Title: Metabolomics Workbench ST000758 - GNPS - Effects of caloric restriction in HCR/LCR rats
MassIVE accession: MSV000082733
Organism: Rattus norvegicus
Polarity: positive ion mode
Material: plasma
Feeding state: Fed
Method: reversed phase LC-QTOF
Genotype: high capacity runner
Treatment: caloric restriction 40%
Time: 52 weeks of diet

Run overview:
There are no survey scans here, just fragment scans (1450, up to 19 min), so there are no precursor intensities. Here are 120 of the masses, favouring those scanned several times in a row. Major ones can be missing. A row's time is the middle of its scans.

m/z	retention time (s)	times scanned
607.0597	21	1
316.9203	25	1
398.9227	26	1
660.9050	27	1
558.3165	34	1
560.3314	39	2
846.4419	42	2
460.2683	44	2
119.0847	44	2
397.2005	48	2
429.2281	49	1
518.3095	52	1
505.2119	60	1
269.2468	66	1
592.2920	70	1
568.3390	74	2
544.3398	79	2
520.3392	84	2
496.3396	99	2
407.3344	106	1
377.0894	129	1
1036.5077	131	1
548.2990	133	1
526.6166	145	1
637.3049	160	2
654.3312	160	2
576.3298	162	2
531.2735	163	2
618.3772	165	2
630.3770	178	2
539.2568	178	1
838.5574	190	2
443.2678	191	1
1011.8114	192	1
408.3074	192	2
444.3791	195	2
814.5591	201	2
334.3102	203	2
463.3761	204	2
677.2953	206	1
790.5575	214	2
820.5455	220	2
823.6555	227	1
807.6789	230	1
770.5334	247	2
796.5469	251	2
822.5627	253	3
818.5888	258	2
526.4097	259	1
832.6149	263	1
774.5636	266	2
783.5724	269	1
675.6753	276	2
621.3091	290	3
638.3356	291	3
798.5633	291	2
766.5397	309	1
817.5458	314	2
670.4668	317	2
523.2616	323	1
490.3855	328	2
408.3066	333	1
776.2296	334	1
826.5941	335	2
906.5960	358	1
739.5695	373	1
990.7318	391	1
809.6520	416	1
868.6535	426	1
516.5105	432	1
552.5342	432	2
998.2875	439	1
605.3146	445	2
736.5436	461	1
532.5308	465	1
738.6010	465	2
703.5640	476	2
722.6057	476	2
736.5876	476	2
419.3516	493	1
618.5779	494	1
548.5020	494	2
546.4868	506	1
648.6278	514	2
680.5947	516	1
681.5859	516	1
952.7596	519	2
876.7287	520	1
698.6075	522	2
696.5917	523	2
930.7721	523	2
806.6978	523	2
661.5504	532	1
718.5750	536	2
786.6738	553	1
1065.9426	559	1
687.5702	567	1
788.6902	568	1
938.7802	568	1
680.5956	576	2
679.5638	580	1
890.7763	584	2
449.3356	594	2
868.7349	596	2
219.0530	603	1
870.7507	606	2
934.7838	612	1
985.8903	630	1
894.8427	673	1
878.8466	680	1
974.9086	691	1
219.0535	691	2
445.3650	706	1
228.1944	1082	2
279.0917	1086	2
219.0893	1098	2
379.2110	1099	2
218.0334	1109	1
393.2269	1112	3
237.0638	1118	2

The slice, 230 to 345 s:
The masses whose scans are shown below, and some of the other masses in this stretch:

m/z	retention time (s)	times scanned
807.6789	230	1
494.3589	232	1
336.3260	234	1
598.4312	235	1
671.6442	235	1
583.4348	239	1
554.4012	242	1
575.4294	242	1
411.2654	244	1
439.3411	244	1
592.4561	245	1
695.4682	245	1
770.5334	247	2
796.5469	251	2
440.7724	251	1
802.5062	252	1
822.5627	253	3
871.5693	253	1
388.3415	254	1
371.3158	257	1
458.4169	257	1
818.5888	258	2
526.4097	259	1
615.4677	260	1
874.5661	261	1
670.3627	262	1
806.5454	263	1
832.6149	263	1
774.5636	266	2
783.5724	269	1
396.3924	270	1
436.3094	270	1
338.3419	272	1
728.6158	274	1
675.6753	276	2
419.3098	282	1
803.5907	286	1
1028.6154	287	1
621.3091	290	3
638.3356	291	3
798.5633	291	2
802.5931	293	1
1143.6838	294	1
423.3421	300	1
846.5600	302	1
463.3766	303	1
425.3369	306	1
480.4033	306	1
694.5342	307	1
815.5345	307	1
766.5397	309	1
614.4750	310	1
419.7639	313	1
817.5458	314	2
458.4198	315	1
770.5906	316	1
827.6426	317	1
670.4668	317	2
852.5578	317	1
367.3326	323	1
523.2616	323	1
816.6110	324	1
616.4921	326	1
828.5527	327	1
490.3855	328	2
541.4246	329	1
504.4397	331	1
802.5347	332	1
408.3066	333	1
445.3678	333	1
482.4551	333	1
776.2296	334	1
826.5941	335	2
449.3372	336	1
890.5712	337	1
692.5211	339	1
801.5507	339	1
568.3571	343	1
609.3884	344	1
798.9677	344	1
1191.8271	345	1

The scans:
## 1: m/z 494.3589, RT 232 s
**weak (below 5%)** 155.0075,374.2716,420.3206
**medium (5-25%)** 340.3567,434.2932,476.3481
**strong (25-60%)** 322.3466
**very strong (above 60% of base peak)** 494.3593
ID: Likely the lipid LPE O-20:1 (C25H52NO6P, [M+H]+). Estimated probability 0.89.
Peaks:
  m/z 322.3466 C22H44N+ (loss of C3H9O6P)
  m/z 340.3567 C22H46NO+ (loss of C3H7O5P)
  m/z 476.3481 C25H51NO5P+ (loss of H2O)
  m/z 494.3593 C25H53NO6P+ precursor

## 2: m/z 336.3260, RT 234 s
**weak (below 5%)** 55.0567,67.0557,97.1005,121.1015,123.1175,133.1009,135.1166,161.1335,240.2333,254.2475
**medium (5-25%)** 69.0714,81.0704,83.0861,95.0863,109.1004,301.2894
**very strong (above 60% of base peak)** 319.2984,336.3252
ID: Composition C22H42NO+; not identified further. Estimated probability 0.99.
Peaks:
  m/z 81.0704 C6H9+
  m/z 83.0861 C6H11+
  m/z 95.0863 C7H11+
  m/z 97.1005 C7H13+
  m/z 109.1004 C8H13+
  m/z 121.1015 C9H13+
  m/z 123.1175 C9H15+
  m/z 133.1009 C10H13+
  m/z 135.1166 C10H15+
  m/z 161.1335 C12H17+
  m/z 254.2475 C16H32NO+ (loss of C6H10)
  m/z 301.2894 C22H37+ (loss of H2O + NH3)
  m/z 319.2984 C22H39O+ (loss of NH3)
  m/z 336.3252 C22H42NO+ precursor

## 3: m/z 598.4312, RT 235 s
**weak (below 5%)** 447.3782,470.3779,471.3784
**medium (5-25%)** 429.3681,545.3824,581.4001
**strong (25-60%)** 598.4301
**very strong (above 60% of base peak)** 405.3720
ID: Likely formula C33H56O8 ([M+NH4]+, ion C33H60NO8+). Estimated probability 0.95.
Peaks:
  m/z 405.3720 C27H49O2+ (loss of C6H11NO6)
  m/z 545.3824 C33H53O6+ (loss of 2 H2O + NH3)
  m/z 598.4301 C33H60NO8+ precursor
Chance of each structure for C33H56O8 [M+NH4]+:
  CCCCCCCCCCCCCCCCCCCCCc1cc(O)cc(OC2OC(C(=O)O)C(O)C(O)C2O)c1 (in silico), p=0.21
  not listed, p=0.79

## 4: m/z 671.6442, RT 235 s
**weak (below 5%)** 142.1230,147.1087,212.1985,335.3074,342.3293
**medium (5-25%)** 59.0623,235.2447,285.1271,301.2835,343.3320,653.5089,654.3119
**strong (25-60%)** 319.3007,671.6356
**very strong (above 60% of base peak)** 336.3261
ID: Composition C44H83N2O2+; not identified further. Estimated probability 0.98.
Peaks:
  m/z 301.2835 C17H37N2O2+
  m/z 319.3007 C22H39O+
  m/z 336.3261 C22H42NO+
  m/z 343.3320 C20H43N2O2+

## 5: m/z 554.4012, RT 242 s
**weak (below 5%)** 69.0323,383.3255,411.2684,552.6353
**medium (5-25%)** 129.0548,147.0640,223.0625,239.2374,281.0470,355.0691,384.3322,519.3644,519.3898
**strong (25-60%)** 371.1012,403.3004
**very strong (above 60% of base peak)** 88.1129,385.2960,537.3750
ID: Neutral losses: NH3 to 537.3750. Small ions: 129.0548 C6H9O3+, 88.1129 C5H14N+. No formula scored well. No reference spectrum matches.

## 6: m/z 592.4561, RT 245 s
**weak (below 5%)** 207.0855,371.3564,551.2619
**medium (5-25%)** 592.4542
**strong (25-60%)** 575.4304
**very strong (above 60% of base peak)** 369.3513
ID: Best ion formula, uncertain: C35H62NO6+. Estimated probability 0.65. Class: Steroids and steroid derivatives.
Peaks:
  m/z 207.0855 C8H15O6+
  m/z 369.3513 C27H45+
  m/z 575.4304 C35H59O6+ (loss of NH3)
  m/z 592.4542 C35H62NO6+ precursor
Chance of each structure for C35H58O6 [M+NH4]+:
  CC(C)CCCC(C)C1CCC2C3CC=C4CC(OC(=O)CCC(=O)OCCOCCO)CCC4(C)C3CCC12C, p=0.10
  CC(C)CCCC(C)C1CCC2C3CC=C4CC(OC(=O)OCC5CC(O)CC(O)C5O)CCC4(C)C3CCC12C, p=0.04
  not listed, p=0.86

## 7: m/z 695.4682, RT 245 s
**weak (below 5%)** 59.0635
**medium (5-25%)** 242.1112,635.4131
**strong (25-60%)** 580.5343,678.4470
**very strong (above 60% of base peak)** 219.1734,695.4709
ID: Best ion formula, uncertain: C40H63N4O6+. Estimated probability 0.67.
Peaks:
  m/z 219.1734 C15H23O+
  m/z 635.4131 C37H55N4O5+ (loss of C3H8O)
  m/z 678.4470 C40H60N3O6+ (loss of NH3)
  m/z 695.4709 C40H63N4O6+ precursor

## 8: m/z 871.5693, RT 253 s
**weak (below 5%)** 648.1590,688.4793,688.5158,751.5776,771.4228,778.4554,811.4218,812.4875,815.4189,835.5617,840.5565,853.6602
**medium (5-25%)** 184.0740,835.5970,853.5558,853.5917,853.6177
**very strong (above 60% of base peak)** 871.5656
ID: Best ion formula, uncertain: C50H81NO9P+. What was isolated is the M+1 isotope of that ion.

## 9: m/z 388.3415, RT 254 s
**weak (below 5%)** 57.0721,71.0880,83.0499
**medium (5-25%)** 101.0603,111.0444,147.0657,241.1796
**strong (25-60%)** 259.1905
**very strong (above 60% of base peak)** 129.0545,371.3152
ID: Composition C22H46NO4+; not identified further. Estimated probability 1.00. Class: Fatty Acyls.
Peaks:
  m/z 101.0603 C5H9O2+
  m/z 111.0444 C6H7O2+
  m/z 129.0545 C6H9O3+
  m/z 147.0657 C6H11O4+
  m/z 259.1905 C14H27O4+ (loss of C8H19N)
  m/z 371.3152 C22H43O4+ (loss of NH3)

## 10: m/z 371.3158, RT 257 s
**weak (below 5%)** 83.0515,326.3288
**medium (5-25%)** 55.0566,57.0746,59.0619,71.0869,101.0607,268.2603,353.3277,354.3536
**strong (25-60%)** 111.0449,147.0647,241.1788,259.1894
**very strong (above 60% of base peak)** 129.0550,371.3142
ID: Tentatively Di(2-ethylhexyl) adipate, CCCCC(CC)COC(=O)CCCCC(=O)OCC(CC)CCCC (C22H42O4, [M+H]+). Estimated probability 0.60. Class: Fatty Acyls. This scan alone may not settle the call.
Peaks:
  m/z 101.0607 C5H9O2+
  m/z 111.0449 C6H7O2+
  m/z 129.0550 C6H9O3+
  m/z 147.0647 C6H11O4+
  m/z 241.1788 C14H25O3+ (loss of C8H18O)
  m/z 259.1894 C14H27O4+ (loss of C8H16)
  m/z 371.3142 C22H43O4+ precursor
Chance of each structure for C22H42O4 [M+H]+:
  Di(2-ethylhexyl) adipate, CCCCC(CC)COC(=O)CCCCC(=O)OCC(CC)CCCC, p=0.60
  bis(2,2,4-trimethylpentyl) hexanedioate, CC(C)CC(C)(C)COC(=O)CCCCC(=O)OCC(C)(C)CC(C)C, p=0.04
  Dioctyl adipate, CCCCCCCCOC(=O)CCCCC(=O)OCCCCCCCC, p=0.03
  not listed, p=0.33

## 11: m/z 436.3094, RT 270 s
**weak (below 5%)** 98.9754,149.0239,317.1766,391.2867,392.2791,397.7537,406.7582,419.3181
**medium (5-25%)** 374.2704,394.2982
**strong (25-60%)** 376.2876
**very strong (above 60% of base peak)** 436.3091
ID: Neutral losses: C2H2O to 394.2982, C2H4O2 to 376.2876. Candidate ion formulas, none certain: C22H46NO5S+ 0.21. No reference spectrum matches.

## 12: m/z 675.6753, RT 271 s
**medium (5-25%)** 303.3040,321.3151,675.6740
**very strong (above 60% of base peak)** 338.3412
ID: Composition C44H87N2O2+; not identified further. Estimated probability 0.98. Class: Fatty Acyls.
Peaks:
  m/z 303.3040 C22H39+
  m/z 321.3151 C22H41O+
  m/z 338.3412 C22H44NO+
  m/z 675.6740 C44H87N2O2+ precursor

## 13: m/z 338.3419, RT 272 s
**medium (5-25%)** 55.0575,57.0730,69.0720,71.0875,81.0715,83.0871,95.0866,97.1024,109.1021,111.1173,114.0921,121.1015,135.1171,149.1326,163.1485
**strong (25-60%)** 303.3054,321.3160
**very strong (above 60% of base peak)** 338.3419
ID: Composition C22H44NO+; not identified further. Estimated probability 1.00. Class: Fatty Acyls.
Peaks:
  m/z 109.1021 C8H13+
  m/z 111.1173 C8H15+
  m/z 114.0921 C6H12NO+
  m/z 121.1015 C9H13+
  m/z 135.1171 C10H15+
  m/z 149.1326 C11H17+
  m/z 163.1485 C12H19+
  m/z 303.3054 C22H39+ (loss of H2O + NH3)
  m/z 321.3160 C22H41O+ (loss of NH3)
  m/z 338.3419 C22H44NO+ precursor

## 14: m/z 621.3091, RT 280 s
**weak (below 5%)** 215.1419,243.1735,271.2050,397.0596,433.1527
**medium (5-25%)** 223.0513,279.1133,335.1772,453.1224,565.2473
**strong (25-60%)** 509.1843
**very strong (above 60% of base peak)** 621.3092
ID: Likely formula C33H50O7P2 ([M+H]+, ion C33H51O7P2+). Estimated probability 0.94. Class: Benzene and substituted derivatives.
Peaks:
  m/z 215.1419 C15H19O+
  m/z 223.0513 C11H12O3P+
  m/z 271.2050 C19H27O+
  m/z 335.1772 C19H28O3P+
  m/z 397.0596 C17H19O7P2+
  m/z 433.1527 C19H31O7P2+ (loss of C14H20)
  m/z 453.1224 C21H27O7P2+ (loss of C12H24)
  m/z 509.1843 C25H35O7P2+ (loss of C8H16)
  m/z 565.2473 C29H43O7P2+ (loss of C4H8)
  m/z 621.3092 C33H51O7P2+ precursor

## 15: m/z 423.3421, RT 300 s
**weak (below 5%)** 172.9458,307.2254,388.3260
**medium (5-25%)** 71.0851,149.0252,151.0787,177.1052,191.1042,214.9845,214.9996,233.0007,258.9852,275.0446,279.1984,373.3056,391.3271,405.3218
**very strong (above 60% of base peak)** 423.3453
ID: Small ions: 71.0851 C5H11+. No formula scored well. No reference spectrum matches.

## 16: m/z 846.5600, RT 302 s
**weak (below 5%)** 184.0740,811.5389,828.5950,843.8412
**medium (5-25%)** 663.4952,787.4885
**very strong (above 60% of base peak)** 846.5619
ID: [M+Na]+ of PC 38:5;O, C46H82NO9P. Estimated probability 0.92.
Peaks:
  m/z 787.4885 C43H73NaO9P+ (loss of C3H9N)
  m/z 846.5619 C46H82NNaO9P+ precursor

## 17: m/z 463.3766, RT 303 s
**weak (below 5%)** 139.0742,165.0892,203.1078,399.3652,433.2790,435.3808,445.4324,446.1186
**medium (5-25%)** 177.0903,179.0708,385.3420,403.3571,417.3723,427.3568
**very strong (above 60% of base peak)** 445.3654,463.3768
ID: Composition C29H51O4+; not identified further. Estimated probability 1.00.
Peaks:
  m/z 177.0903 C11H13O2+
  m/z 179.0708 C10H11O3+
  m/z 203.1078 C13H15O2+
  m/z 403.3571 C27H47O2+ (loss of C2H4O2)
  m/z 417.3723 C28H49O2+ (loss of CH2O2)
  m/z 427.3568 C29H47O2+ (loss of 2 H2O)
  m/z 445.3654 C29H49O3+ (loss of H2O)
  m/z 463.3768 C29H51O4+ precursor

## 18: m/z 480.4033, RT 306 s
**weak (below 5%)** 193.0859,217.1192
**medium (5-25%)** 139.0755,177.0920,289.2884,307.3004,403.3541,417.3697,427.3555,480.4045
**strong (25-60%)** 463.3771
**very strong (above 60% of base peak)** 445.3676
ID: Best ion formula, uncertain: C29H54NO4+. Estimated probability 0.82.
Peaks:
  m/z 139.0755 C8H11O2+
  m/z 177.0920 C11H13O2+
  m/z 289.2884 C21H37+ (loss of C8H17NO4)
  m/z 307.3004 C21H39O+ (loss of C8H15NO3)
  m/z 427.3555 C29H47O2+ (loss of 2 H2O + NH3)
  m/z 445.3676 C29H49O3+ (loss of H2O + NH3)
  m/z 463.3771 C29H51O4+ (loss of NH3)
  m/z 480.4045 C29H54NO4+ precursor

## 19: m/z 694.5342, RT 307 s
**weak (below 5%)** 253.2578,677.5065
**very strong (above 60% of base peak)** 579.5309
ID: Candidate ion formulas, none certain: C39H72N3O7+ 0.21. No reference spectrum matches.

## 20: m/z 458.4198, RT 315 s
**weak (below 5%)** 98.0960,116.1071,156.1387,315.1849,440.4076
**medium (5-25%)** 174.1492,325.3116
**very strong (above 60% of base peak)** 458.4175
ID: Likely formula C27H55NO4 ([M+H]+, ion C27H56NO4+). Estimated probability 0.94. Class: Fatty Acyls.
Peaks:
  m/z 98.0960 C6H12N+
  m/z 116.1071 C6H14NO+
  m/z 156.1387 C9H18NO+
  m/z 174.1492 C9H20NO2+
  m/z 325.3116 C21H41O2+ (loss of C6H15NO2)
  m/z 440.4076 C27H54NO3+ (loss of H2O)
  m/z 458.4175 C27H56NO4+ precursor
Chance of each structure for C27H55NO4 [M+H]+:
  CCCCCCCCCCCCCCCCCC(=O)OC(C)CN(CC(C)O)CC(C)O (in silico), p=0.10
  not listed, p=0.90

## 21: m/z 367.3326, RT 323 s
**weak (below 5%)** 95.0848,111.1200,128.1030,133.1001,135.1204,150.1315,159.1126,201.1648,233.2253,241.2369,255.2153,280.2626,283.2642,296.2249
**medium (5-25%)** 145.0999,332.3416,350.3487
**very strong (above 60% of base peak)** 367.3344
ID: Small ions: 95.0848 C7H11+. No formula scored well. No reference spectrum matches.

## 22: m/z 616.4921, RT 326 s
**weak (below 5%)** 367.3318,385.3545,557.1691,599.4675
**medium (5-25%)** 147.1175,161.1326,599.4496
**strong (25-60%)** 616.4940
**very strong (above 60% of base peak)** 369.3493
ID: Small ions: 161.1326 C12H17+, 147.1175 C11H15+. No formula scored well. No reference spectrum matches.

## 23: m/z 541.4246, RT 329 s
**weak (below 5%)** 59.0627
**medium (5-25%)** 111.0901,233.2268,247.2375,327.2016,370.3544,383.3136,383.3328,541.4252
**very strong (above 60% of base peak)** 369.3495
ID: Composition C35H57O4+; not identified further. Estimated probability 0.98. Class: Steroids and steroid derivatives.
Peaks:
  m/z 233.2268 C17H29+
  m/z 369.3495 C27H45+ (loss of C8H12O4)
  m/z 383.3136 C23H43O4+ (loss of C12H14)
  m/z 383.3328 C27H43O+ (loss of C8H14O3)
  m/z 541.4252 C35H57O4+ precursor

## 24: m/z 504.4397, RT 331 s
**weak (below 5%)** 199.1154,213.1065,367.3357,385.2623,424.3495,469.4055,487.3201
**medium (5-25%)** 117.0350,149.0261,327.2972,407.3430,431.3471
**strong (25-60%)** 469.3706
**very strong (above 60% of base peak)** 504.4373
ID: Best ion formula, uncertain: C30H59NNaO3+. Another ion of the same compound would help confirm this.

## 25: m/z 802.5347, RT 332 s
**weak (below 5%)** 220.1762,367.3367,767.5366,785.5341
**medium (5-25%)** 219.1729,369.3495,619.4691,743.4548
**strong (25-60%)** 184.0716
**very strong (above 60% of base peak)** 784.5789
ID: Best ion formula, uncertain: C44H78NNaO8P+. Another ion of the same compound would help confirm this.

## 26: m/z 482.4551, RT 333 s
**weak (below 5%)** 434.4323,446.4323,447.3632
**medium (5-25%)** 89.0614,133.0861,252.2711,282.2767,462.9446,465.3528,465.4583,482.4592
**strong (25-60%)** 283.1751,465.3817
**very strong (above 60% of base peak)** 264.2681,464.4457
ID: Level 3: Cer 18:1;O2/12:0 | C30H59NO3 | [M+H]+.
Peaks:
  m/z 264.2681 C18H34N+
  m/z 464.4457 C30H58NO2+ (loss of H2O)
  m/z 482.4592 C30H60NO3+ precursor

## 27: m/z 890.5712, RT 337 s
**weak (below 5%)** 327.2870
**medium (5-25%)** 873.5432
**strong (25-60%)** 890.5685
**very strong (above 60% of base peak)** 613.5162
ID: phosphatidylinositol; PI 37:4; C46H81O13P; [M+NH4]+. Only the total of carbons and double bonds is known.
Peaks:
  m/z 613.5162 C40H69O4+
  m/z 890.5685 C46H85NO13P+ precursor

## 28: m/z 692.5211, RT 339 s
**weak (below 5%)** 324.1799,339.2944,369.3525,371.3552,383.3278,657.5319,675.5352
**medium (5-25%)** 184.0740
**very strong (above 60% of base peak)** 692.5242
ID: phosphatidylcholine; PC 29:0; C37H74NO8P; [M+H]+.
Peaks:
  m/z 184.0740 C5H15NO4P+
  m/z 324.1799 C17H26NO5+
  m/z 369.3525 C27H45+
  m/z 692.5242 C37H75NO8P+ precursor

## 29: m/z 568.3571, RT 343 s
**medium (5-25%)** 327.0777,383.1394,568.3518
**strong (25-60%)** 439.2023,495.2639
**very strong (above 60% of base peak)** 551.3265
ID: Likely formula C34H47O4P ([M+NH4]+, ion C34H51NO4P+). Estimated probability 0.90.
Peaks:
  m/z 327.0777 C18H16O4P+
  m/z 383.1394 C22H24O4P+ (loss of C12H27N)
  m/z 439.2023 C26H32O4P+ (loss of C8H19N)
  m/z 495.2639 C30H40O4P+ (loss of C4H11N)
  m/z 551.3265 C34H48O4P+ (loss of NH3)
  m/z 568.3518 C34H51NO4P+ precursor
Chance of each structure for C34H47O4P [M+NH4]+:
  bis(2,4-ditert-butylphenyl) phenyl phosphate, CC(C)(C)c1ccc(OP(=O)(Oc2ccccc2)Oc2ccc(C(C)(C)C)cc2C(C)(C)C)c(C(C)(C)C)c1, p=0.22
  CC(C)(C)c1ccc(OP(=O)(Oc2ccc(C(C)(C)C)cc2)Oc2ccc(C(C)(C)C)cc2C(C)(C)C)cc1 (in silico), p=0.12
  not listed, p=0.66

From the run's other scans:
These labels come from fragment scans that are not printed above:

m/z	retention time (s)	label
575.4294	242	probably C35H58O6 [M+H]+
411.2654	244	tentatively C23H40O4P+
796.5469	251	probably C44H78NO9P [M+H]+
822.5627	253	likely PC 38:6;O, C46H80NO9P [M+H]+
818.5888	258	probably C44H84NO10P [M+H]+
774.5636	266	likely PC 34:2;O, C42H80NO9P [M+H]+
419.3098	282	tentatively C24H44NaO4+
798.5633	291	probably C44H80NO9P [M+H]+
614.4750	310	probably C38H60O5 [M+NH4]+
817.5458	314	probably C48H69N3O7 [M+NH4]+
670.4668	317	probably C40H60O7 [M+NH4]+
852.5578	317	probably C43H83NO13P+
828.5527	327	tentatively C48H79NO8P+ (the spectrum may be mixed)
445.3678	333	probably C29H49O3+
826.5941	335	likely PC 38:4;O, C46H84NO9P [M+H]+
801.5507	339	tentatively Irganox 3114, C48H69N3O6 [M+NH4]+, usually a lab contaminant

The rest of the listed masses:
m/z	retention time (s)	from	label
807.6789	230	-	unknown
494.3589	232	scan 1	likely LPE O-20:1, C25H52NO6P [M+H]+
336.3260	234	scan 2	C22H42NO+
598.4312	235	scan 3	probably C33H56O8 [M+NH4]+
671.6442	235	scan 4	C44H83N2O2+
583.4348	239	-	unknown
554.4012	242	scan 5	unknown
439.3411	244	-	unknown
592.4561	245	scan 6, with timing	probably [M+NH4]+ of the molecule that gives 575.4294 (C35H58O6)
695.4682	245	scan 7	tentatively C40H63N4O6+
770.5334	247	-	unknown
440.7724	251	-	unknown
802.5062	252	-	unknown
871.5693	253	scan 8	perhaps an isotope peak of C50H81NO9P+
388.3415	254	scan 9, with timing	probably [M+NH4]+ of the molecule that gives 371.3158 (tentatively Di(2-ethylhexyl) adipate), usually a lab contaminant
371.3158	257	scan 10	tentatively Di(2-ethylhexyl) adipate, C22H42O4 [M+H]+, usually a lab contaminant
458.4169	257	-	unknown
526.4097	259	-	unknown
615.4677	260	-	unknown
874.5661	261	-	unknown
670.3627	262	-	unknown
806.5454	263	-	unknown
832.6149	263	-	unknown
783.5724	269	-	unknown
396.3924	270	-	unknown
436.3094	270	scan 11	unknown
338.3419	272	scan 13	C22H44NO+
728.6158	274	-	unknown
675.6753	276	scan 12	C44H87N2O2+
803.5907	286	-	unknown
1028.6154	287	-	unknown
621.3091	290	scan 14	probably C33H50O7P2 [M+H]+
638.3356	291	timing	probably [M+NH4]+ of the molecule that gives 621.3091 (C33H50O7P2)
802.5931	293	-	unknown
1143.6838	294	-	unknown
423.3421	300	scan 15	unknown
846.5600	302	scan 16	PC 38:5;O, C46H82NO9P [M+Na]+
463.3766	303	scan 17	C29H51O4+
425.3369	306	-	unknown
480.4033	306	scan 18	tentatively C29H54NO4+
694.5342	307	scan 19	unknown
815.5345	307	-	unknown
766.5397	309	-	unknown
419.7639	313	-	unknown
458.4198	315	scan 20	probably C27H55NO4 [M+H]+
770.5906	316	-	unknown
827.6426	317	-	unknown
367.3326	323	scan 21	unknown
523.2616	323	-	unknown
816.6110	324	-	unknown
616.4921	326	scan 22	unknown
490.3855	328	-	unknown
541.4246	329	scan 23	C35H57O4+
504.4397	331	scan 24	tentatively C30H59NNaO3+
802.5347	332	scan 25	tentatively C44H78NNaO8P+
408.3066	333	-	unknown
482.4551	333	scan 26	Cer 18:1;O2/12:0, C30H59NO3 [M+H]+
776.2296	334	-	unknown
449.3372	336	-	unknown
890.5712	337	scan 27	PI 37:4, C46H81O13P [M+NH4]+
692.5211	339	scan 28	PC 29:0, C37H74NO8P [M+H]+
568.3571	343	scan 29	probably C34H47O4P [M+NH4]+
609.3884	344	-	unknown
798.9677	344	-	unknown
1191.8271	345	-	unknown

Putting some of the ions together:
- At 242 s, 2 masses probably come from one molecule, C35H58O6: 575.4294 [M+H]+ and 592.4561 [M+NH4]+.
- At 257 s, 2 masses probably come from one molecule, tentatively Di(2-ethylhexyl) adipate (C22H42O4), usually a lab contaminant: 371.3158 [M+H]+ and 388.3415 [M+NH4]+.
- At 290 s, 2 masses probably come from one molecule, C33H50O7P2: 621.3091 [M+H]+ and 638.3356 [M+NH4]+.